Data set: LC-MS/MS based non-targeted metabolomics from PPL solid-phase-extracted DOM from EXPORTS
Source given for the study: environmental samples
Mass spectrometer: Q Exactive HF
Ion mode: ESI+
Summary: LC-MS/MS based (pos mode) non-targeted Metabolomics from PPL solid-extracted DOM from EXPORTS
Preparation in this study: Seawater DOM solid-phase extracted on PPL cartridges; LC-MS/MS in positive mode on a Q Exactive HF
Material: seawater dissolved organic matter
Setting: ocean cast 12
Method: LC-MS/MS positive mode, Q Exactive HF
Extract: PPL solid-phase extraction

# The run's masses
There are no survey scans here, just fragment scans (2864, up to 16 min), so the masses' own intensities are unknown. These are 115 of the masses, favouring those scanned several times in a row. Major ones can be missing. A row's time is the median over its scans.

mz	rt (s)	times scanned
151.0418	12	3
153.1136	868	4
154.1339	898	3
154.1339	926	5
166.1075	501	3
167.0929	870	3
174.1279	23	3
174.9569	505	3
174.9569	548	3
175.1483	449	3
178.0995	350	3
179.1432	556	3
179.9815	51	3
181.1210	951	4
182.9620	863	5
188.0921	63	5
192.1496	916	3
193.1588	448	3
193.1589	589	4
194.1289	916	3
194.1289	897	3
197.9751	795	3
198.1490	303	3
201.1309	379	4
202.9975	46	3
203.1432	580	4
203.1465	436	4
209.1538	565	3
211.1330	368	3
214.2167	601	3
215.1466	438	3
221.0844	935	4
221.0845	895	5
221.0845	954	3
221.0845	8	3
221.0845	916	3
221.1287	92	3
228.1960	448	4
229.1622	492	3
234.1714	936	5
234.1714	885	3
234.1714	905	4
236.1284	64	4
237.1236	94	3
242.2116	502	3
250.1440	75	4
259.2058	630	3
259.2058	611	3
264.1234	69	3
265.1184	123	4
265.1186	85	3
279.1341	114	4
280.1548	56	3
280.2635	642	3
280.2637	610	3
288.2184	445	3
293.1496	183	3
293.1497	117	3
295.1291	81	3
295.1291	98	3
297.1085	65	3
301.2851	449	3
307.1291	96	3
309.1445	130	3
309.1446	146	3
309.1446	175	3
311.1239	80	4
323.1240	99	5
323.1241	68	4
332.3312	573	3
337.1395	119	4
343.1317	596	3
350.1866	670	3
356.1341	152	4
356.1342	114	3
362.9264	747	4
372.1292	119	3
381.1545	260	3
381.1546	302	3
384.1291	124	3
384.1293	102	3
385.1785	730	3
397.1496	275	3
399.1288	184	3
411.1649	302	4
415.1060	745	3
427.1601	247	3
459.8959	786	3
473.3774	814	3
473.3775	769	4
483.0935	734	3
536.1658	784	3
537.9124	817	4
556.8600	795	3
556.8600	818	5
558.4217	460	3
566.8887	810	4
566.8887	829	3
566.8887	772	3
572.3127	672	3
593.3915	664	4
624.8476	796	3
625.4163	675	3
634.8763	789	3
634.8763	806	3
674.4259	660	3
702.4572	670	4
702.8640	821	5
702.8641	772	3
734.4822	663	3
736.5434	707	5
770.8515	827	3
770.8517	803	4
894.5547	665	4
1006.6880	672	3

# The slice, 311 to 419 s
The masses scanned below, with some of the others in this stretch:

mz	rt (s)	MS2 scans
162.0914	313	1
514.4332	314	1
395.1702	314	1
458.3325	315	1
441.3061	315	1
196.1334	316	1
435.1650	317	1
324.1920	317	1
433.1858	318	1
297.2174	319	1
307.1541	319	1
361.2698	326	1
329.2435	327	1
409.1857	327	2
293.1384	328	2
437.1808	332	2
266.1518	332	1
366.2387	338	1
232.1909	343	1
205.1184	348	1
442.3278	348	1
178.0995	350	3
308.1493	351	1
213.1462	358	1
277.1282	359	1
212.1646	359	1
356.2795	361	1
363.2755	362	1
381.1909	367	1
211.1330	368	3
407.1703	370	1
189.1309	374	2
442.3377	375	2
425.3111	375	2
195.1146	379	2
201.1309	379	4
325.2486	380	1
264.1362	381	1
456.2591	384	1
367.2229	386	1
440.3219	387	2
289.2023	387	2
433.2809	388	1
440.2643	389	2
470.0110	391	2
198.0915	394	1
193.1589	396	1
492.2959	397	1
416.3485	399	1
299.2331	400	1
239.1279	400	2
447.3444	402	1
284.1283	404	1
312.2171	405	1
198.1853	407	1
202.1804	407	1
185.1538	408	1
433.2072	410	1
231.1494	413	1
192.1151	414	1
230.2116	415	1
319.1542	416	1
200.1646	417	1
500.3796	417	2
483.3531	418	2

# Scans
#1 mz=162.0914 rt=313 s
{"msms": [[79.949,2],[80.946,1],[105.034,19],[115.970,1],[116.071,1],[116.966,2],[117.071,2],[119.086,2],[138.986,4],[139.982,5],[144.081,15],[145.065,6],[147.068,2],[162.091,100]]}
Ion C10H12NO+, likely [M+H]+ of C10H11NO; structure open. Confidence 0.77.
Peak assignments: 162.091 precursor; 145.065 C10H9O+ (NH3 lost); 144.081 C10H10N+ (H2O lost); 119.086 C9H11+ (HNCO lost); 117.071 C9H9+ (CH3NO lost); 105.034 C7H5O+ (C3H7N lost)

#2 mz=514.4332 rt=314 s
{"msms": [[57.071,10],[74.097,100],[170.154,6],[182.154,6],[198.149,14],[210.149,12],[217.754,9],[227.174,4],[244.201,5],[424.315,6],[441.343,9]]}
Fragments with one fitting formula: 74.097 C4H12N+, 57.071 C4H9+.

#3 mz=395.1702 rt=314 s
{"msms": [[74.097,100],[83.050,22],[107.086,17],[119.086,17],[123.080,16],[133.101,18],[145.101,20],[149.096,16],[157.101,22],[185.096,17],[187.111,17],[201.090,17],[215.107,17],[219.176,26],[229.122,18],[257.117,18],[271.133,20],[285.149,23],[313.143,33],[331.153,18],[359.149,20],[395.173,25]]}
Ion C20H27O8+, likely [M+H]+ of C20H26O8; structure open. Confidence 0.94.
Possible structures for C20H26O8 [M+H]+ (probability): Glaucarubolone, CC1=CC(=O)C(O)C2(C)C1CC1OC(=O)C(O)C3C(C)C(O)C4(O)OCC13C42, p=0.14; CC1=CC(=O)CC2(C)C1CC1OC(=O)C(O)C3(O)C4(C)OCC13C2C(O)C4O, p=0.03; something else, p=0.83
Peak assignments: 395.173 precursor; 285.149 C18H21O3+; 271.133 C17H19O3+; 257.117 C16H17O3+; 229.122 C15H17O2+; 219.176 C15H23O+; 215.107 C14H15O2+; 187.111 C13H15O+; 185.096 C13H13O+; 157.101 C12H13+; 149.096 C10H13O+; 145.101 C11H13+; 133.101 C10H13+; 123.080 C8H11O+; 119.086 C9H11+; 107.086 C8H11+; 83.050 C5H7O+

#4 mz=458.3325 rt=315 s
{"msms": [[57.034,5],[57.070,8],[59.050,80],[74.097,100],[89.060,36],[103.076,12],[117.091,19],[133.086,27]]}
Ion formula probably C21H48NO9+. Confidence 0.51.
Peak assignments: 133.086 C6H13O3+; 117.091 C6H13O2+; 103.076 C5H11O2+; 89.060 C4H9O2+; 59.050 C3H7O+; 57.070 C4H9+; 57.034 C3H5O+

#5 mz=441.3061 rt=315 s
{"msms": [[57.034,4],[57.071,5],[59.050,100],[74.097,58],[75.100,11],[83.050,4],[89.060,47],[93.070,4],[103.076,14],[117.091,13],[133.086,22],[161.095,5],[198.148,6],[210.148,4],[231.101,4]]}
Ion formula probably C21H45O9+. This ion alone may not settle the call. Confidence 0.70.
Peak assignments: 133.086 C6H13O3+; 117.091 C6H13O2+; 103.076 C5H11O2+; 93.070 C7H9+; 89.060 C4H9O2+; 83.050 C5H7O+; 59.050 C3H7O+; 57.071 C4H9+; 57.034 C3H5O+

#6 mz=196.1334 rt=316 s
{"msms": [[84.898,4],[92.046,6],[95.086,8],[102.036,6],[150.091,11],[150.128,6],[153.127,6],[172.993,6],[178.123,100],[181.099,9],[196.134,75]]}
Composition C11H18NO2+; not identified further. This scan alone may not settle the call. Confidence 0.98.
Peak assignments: 196.134 precursor; 178.123 C11H16NO+ (H2O lost); 150.128 C10H16N+ (CH2O2 lost); 95.086 C7H11+

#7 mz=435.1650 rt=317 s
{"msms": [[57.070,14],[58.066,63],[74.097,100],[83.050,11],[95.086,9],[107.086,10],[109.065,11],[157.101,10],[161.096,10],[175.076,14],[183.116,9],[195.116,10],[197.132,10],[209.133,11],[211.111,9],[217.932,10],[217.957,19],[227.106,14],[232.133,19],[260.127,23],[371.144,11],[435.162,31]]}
Ion formula probably C22H27O9+. This ion alone may not settle the call. Some main peaks are unassigned, so the spectrum may be mixed.

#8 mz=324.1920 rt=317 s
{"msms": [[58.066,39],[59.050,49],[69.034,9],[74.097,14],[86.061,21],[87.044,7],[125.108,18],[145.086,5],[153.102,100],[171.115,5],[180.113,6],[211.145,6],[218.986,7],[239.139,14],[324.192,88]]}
Ion formula probably C16H26N3O4+. This ion alone may not settle the call. Confidence 0.55.
Peak assignments: 324.192 precursor; 239.139 C12H19N2O3+ (C4H7NO lost); 211.145 C11H19N2O2+; 180.113 C9H14N3O+; 153.102 C8H13N2O+; 145.086 C7H13O3+; 125.108 C7H13N2+; 87.044 C4H7O2+; 86.061 C4H8NO+; 74.097 C4H12N+; 69.034 C4H5O+; 59.050 C3H7O+; 58.066 C3H8N+

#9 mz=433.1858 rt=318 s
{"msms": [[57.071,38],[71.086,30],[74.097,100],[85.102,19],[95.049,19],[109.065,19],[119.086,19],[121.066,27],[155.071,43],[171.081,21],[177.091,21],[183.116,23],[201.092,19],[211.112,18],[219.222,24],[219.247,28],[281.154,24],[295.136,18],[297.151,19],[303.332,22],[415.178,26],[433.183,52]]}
Ion formula probably C23H29O8+. Confidence 0.83.
Peak assignments: 433.183 precursor; 415.178 C23H27O7+ (H2O lost); 281.154 C19H21O2+; 211.112 C15H15O+; 201.092 C13H13O2+; 177.091 C11H13O2+; 171.081 C12H11O+; 155.071 C8H11O3+; 121.066 C8H9O+; 119.086 C9H11+; 109.065 C7H9O+; 95.049 C6H7O+; 85.102 C6H13+; 71.086 C5H11+; 57.071 C4H9+

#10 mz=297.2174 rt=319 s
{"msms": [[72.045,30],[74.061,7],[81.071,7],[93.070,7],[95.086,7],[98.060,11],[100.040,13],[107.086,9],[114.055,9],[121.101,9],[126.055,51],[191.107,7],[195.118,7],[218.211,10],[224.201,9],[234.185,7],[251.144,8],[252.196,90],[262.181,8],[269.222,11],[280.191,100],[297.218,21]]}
Ion formula probably C16H29N2O3+. Confidence 0.88.
Peak assignments: 297.218 precursor; 280.191 C16H26NO3+ (NH3 lost); 262.181 C16H24NO2+ (H2O + NH3 lost); 252.196 C15H26NO2+ (CH3NO lost); 234.185 C15H24NO+ (CH5NO2 lost); 224.201 C14H26NO+ (C2H3NO2 lost); 126.055 C6H8NO2+; 121.101 C9H13+; 114.055 C5H8NO2+; 107.086 C8H11+; 100.040 C4H6NO2+; 98.060 C5H8NO+; 95.086 C7H11+; 93.070 C7H9+; 81.071 C6H9+; 74.061 C3H8NO+; 72.045 C3H6NO+

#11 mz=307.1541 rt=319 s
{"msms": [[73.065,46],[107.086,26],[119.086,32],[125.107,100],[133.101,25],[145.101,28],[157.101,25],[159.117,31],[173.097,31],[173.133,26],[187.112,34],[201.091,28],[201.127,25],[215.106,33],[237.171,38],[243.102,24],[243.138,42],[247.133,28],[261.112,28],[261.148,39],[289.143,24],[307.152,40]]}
Composition C17H23O5+; not identified further. Confidence 1.00.
Possible structures for C17H22O5 [M+H]+ (probability): Tenulin, CC1CC2OC(=O)C3(C)C2C(OC3(C)O)C2(C)C(=O)C=CC12, p=0.39; CC1CCC2C(=C3CC3)C(=O)OC3OC4(C)CCC1C32OO4, p=0.08; something else, p=0.53
Peak assignments: 307.152 precursor; 261.112 C15H17O4+ (C2H6O lost); 247.133 C15H19O3+ (C2H4O2 lost); 243.138 C16H19O2+ (CH2O2 + H2O lost); 243.102 C15H15O3+; 187.112 C13H15O+; 173.133 C13H17+; 173.097 C12H13O+; 159.117 C12H15+; 157.101 C12H13+; 145.101 C11H13+; 133.101 C10H13+; 119.086 C9H11+; 107.086 C8H11+; 73.065 C4H9O+

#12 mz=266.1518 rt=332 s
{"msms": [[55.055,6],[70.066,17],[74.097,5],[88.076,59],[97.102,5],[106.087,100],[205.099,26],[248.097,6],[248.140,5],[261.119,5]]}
Candidate ion formulas, none certain: C11H25NO4P+ 0.36. Fragments with one fitting formula: 106.087 C4H12NO2+, 97.102 C7H13+, 88.076 C4H10NO+, 70.066 C4H8N+. Often a marker: 70.066 (proline immonium); isomers are possible.

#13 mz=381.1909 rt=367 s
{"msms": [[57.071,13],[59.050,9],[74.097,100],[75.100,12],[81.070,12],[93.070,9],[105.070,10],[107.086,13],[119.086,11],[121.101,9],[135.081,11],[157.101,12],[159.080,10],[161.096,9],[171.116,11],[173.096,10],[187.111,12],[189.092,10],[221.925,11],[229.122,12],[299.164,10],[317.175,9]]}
Ion C20H29O7+, likely [M+H]+ of C20H28O7; structure open.

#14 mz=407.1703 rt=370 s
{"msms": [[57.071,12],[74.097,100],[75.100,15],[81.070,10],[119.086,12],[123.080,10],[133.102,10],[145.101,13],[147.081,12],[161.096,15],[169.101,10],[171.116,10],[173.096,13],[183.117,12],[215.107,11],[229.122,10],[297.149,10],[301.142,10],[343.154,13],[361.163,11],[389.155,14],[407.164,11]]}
Ion C21H27O8+, likely [M+H]+ of C21H26O8; structure open.

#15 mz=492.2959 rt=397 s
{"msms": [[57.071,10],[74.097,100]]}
Candidate ion formulas, none certain: C27H42NO7+ 0.44. Fragments with one fitting formula: 74.097 C4H12N+.

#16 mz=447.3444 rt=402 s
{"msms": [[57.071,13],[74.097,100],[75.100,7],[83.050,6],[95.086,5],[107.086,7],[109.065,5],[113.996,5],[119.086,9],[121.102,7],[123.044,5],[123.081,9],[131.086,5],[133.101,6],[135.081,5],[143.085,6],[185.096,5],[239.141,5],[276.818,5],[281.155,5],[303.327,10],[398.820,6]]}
Fragments with one fitting formula: 135.081 C9H11O+, 131.086 C10H11+, 123.081 C8H11O+, 121.102 C9H13+, 119.086 C9H11+, 109.065 C7H9O+, 107.086 C8H11+, 83.050 C5H7O+, 74.097 C4H12N+, 57.071 C4H9+.

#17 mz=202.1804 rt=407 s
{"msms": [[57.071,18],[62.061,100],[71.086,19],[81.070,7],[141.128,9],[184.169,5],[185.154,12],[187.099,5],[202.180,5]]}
[M+H]+ of C11H23NO2; best candidate, uncertain: N-(2-hydroxyethyl)nonanamide, CCCCCCCCC(=O)NCCO. Confidence 0.68. Class: Organonitrogen compounds.
Possible structures for C11H23NO2 [M+H]+ (probability): N-(2-hydroxyethyl)nonanamide, CCCCCCCCC(=O)NCCO, p=0.68; something else, p=0.32
Peak assignments: 202.180 precursor; 185.154 C11H21O2+ (NH3 lost); 141.128 C9H17O+ (C2H7NO lost); 81.070 C6H9+; 71.086 C5H11+; 62.061 C2H8NO+; 57.071 C4H9+

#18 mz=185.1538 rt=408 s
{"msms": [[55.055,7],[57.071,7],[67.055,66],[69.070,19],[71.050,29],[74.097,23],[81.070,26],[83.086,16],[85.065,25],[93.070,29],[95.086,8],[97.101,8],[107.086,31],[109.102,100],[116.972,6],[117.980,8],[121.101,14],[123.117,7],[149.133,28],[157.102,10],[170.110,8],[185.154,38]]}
Comes out with scan 17, and the two masses fit one molecule, C11H23NO2, as [M+H]+ there and [M+H-NH3]+ here. The ion is then C11H21O2+.
Peak assignments: 185.154 precursor; 149.133 C11H17+ (2 H2O lost); 123.117 C9H15+ (C2H6O2 lost); 121.101 C9H13+; 109.102 C8H13+ (C3H8O2 lost); 107.086 C8H11+; 97.101 C7H13+ (C4H8O2 lost); 95.086 C7H11+ (C4H10O2 lost); 93.070 C7H9+; 85.065 C5H9O+; 83.086 C6H11+; 81.070 C6H9+; 71.050 C4H7O+; 69.070 C5H9+; 67.055 C5H7+; 57.071 C4H9+; 55.055 C4H7+

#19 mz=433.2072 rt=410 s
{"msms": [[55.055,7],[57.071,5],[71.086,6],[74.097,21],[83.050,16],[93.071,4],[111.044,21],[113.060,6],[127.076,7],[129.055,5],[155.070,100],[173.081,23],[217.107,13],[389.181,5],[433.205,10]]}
Ion formula probably C20H33O10+. Confidence 0.80. Class: Carboxylic acids and derivatives.
Possible structures (probability): 1,4,7,14,17,20-hexaoxacyclohexacosane-8,13,21,26-tetrone, O=C1CCCCC(=O)OCCOCCOC(=O)CCCCC(=O)OCCOCCO1 as [M+H]+, p=0.50; Lactone G (AA-DEG), O=C1CCCCC(=O)OCCOCCO1 as [2M+H]+, p=0.04; something else, p=0.46
Peak assignments: 433.205 precursor; 389.181 C18H29O9+ (C2H4O lost); 217.107 C10H17O5+; 173.081 C8H13O4+; 155.070 C8H11O3+; 129.055 C6H9O3+; 127.076 C7H11O2+; 113.060 C6H9O2+; 111.044 C6H7O2+; 93.071 C7H9+; 83.050 C5H7O+; 71.086 C5H11+; 57.071 C4H9+; 55.055 C4H7+

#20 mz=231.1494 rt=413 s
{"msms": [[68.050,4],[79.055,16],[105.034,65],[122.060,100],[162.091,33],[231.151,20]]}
Ion C14H19N2O+, likely [M+H]+ of C14H18N2O; structure open. Confidence 0.96. Class: Benzene and substituted derivatives.
Peak assignments: 231.151 precursor; 162.091 C10H12NO+ (C4H7N lost); 122.060 C7H8NO+; 105.034 C7H5O+; 79.055 C6H7+; 68.050 C4H6N+

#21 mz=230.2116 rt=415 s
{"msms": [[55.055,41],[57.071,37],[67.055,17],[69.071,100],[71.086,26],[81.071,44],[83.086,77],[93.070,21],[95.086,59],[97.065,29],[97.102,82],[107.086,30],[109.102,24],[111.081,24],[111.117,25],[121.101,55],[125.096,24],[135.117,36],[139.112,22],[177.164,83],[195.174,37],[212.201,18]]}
Composition C13H28NO2+; not identified further. Confidence 0.99. Class: Fatty Acyls.
Peak assignments: 212.201 C13H26NO+ (H2O lost); 195.174 C13H23O+ (H2O + NH3 lost); 177.164 C13H21+ (2 H2O + NH3 lost); 135.117 C10H15+; 125.096 C8H13O+; 121.101 C9H13+; 111.117 C8H15+; 111.081 C7H11O+; 109.102 C8H13+; 107.086 C8H11+; 97.102 C7H13+; 97.065 C6H9O+; 95.086 C7H11+; 93.070 C7H9+; 83.086 C6H11+; 81.071 C6H9+; 71.086 C5H11+; 69.071 C5H9+; 67.055 C5H7+; 57.071 C4H9+; 55.055 C4H7+

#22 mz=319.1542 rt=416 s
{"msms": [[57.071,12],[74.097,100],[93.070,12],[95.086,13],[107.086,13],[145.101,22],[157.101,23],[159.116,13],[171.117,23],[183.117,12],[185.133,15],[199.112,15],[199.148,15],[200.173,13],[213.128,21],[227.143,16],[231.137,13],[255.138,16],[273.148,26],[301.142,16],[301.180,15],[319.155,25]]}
Composition C18H23O5+; not identified further.

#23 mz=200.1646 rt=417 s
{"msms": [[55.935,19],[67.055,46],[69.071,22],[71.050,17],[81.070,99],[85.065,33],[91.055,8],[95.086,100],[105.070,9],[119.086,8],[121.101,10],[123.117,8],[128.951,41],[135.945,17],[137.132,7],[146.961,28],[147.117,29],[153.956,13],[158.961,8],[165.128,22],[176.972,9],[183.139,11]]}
Ion formula probably C11H22NO2+. Confidence 0.88.
Peak assignments: 183.139 C11H19O2+ (NH3 lost); 165.128 C11H17O+ (H2O + NH3 lost); 147.117 C11H15+ (2 H2O + NH3 lost); 137.132 C10H17+ (CH5NO2 lost); 123.117 C9H15+ (C2H7NO2 lost); 121.101 C9H13+; 119.086 C9H11+; 105.070 C8H9+; 95.086 C7H11+; 91.055 C7H7+; 85.065 C5H9O+; 81.070 C6H9+; 71.050 C4H7O+; 69.071 C5H9+; 67.055 C5H7+

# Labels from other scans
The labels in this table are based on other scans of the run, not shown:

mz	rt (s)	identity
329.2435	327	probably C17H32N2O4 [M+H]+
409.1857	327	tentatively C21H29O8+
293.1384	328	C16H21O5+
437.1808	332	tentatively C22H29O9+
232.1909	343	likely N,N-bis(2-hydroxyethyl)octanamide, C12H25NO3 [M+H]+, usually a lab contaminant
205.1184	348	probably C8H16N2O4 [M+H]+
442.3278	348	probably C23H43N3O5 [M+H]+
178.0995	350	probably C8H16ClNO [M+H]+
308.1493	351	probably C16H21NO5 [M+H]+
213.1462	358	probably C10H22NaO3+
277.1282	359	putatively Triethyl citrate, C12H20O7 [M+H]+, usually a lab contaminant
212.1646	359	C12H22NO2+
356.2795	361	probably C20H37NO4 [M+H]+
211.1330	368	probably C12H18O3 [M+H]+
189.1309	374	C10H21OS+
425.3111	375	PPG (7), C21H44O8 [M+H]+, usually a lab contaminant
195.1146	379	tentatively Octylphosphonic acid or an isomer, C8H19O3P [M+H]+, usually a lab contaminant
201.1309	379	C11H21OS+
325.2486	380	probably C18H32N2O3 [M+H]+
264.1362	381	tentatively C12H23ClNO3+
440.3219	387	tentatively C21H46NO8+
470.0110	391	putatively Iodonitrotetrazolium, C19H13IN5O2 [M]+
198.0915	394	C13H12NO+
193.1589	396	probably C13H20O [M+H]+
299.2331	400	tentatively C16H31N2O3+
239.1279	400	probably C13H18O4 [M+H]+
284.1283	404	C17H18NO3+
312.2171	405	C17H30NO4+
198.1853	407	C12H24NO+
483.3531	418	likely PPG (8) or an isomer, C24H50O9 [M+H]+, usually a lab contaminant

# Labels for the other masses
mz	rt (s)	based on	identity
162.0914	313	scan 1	probably C10H11NO [M+H]+
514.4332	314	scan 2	unknown
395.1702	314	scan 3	probably C20H26O8 [M+H]+
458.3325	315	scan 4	tentatively C21H48NO9+
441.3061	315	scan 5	tentatively C21H45O9+
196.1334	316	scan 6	probably C11H18NO2+
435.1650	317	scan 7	tentatively C22H27O9+ (the spectrum may be mixed)
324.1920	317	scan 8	tentatively C16H26N3O4+
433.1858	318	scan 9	tentatively C23H29O8+
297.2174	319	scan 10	tentatively C16H29N2O3+
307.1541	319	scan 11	C17H23O5+
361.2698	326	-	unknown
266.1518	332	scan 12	unknown
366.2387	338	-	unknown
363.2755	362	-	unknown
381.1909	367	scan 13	probably C20H28O7 [M+H]+
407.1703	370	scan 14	probably C21H26O8 [M+H]+
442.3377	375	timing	probably [M+NH4]+ of the molecule that gives 425.3111 (PPG (7)), usually a lab contaminant
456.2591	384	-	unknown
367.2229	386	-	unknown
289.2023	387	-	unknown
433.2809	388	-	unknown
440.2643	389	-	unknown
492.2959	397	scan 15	unknown
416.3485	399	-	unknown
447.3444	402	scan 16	unknown
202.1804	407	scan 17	tentatively N-(2-hydroxyethyl)nonanamide, C11H23NO2 [M+H]+
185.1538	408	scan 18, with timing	probably [M+H-NH3]+ of the molecule that gives 202.1804 (tentatively N-(2-hydroxyethyl)nonanamide)
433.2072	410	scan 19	tentatively C20H33O10+
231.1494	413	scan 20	probably C14H18N2O [M+H]+
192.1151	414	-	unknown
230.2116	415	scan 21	C13H28NO2+
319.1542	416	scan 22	probably C18H23O5+
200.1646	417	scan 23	tentatively C11H22NO2+
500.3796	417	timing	probably [M+NH4]+ of the molecule that gives 483.3531 (likely PPG (8) or an isomer), usually a lab contaminant

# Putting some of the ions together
- At 375 s, 2 masses probably come from one molecule, PPG (7) (C21H44O8), usually a lab contaminant: 425.3111 [M+H]+ and 442.3377 [M+NH4]+.
- At 407 s, 2 masses probably come from one molecule, tentatively N-(2-hydroxyethyl)nonanamide (C11H23NO2): 202.1804 [M+H]+ and 185.1538 [M+H-NH3]+.
- At 418 s, 2 masses probably come from one molecule, likely PPG (8) or an isomer (C24H50O9), usually a lab contaminant: 483.3531 [M+H]+ and 500.3796 [M+NH4]+.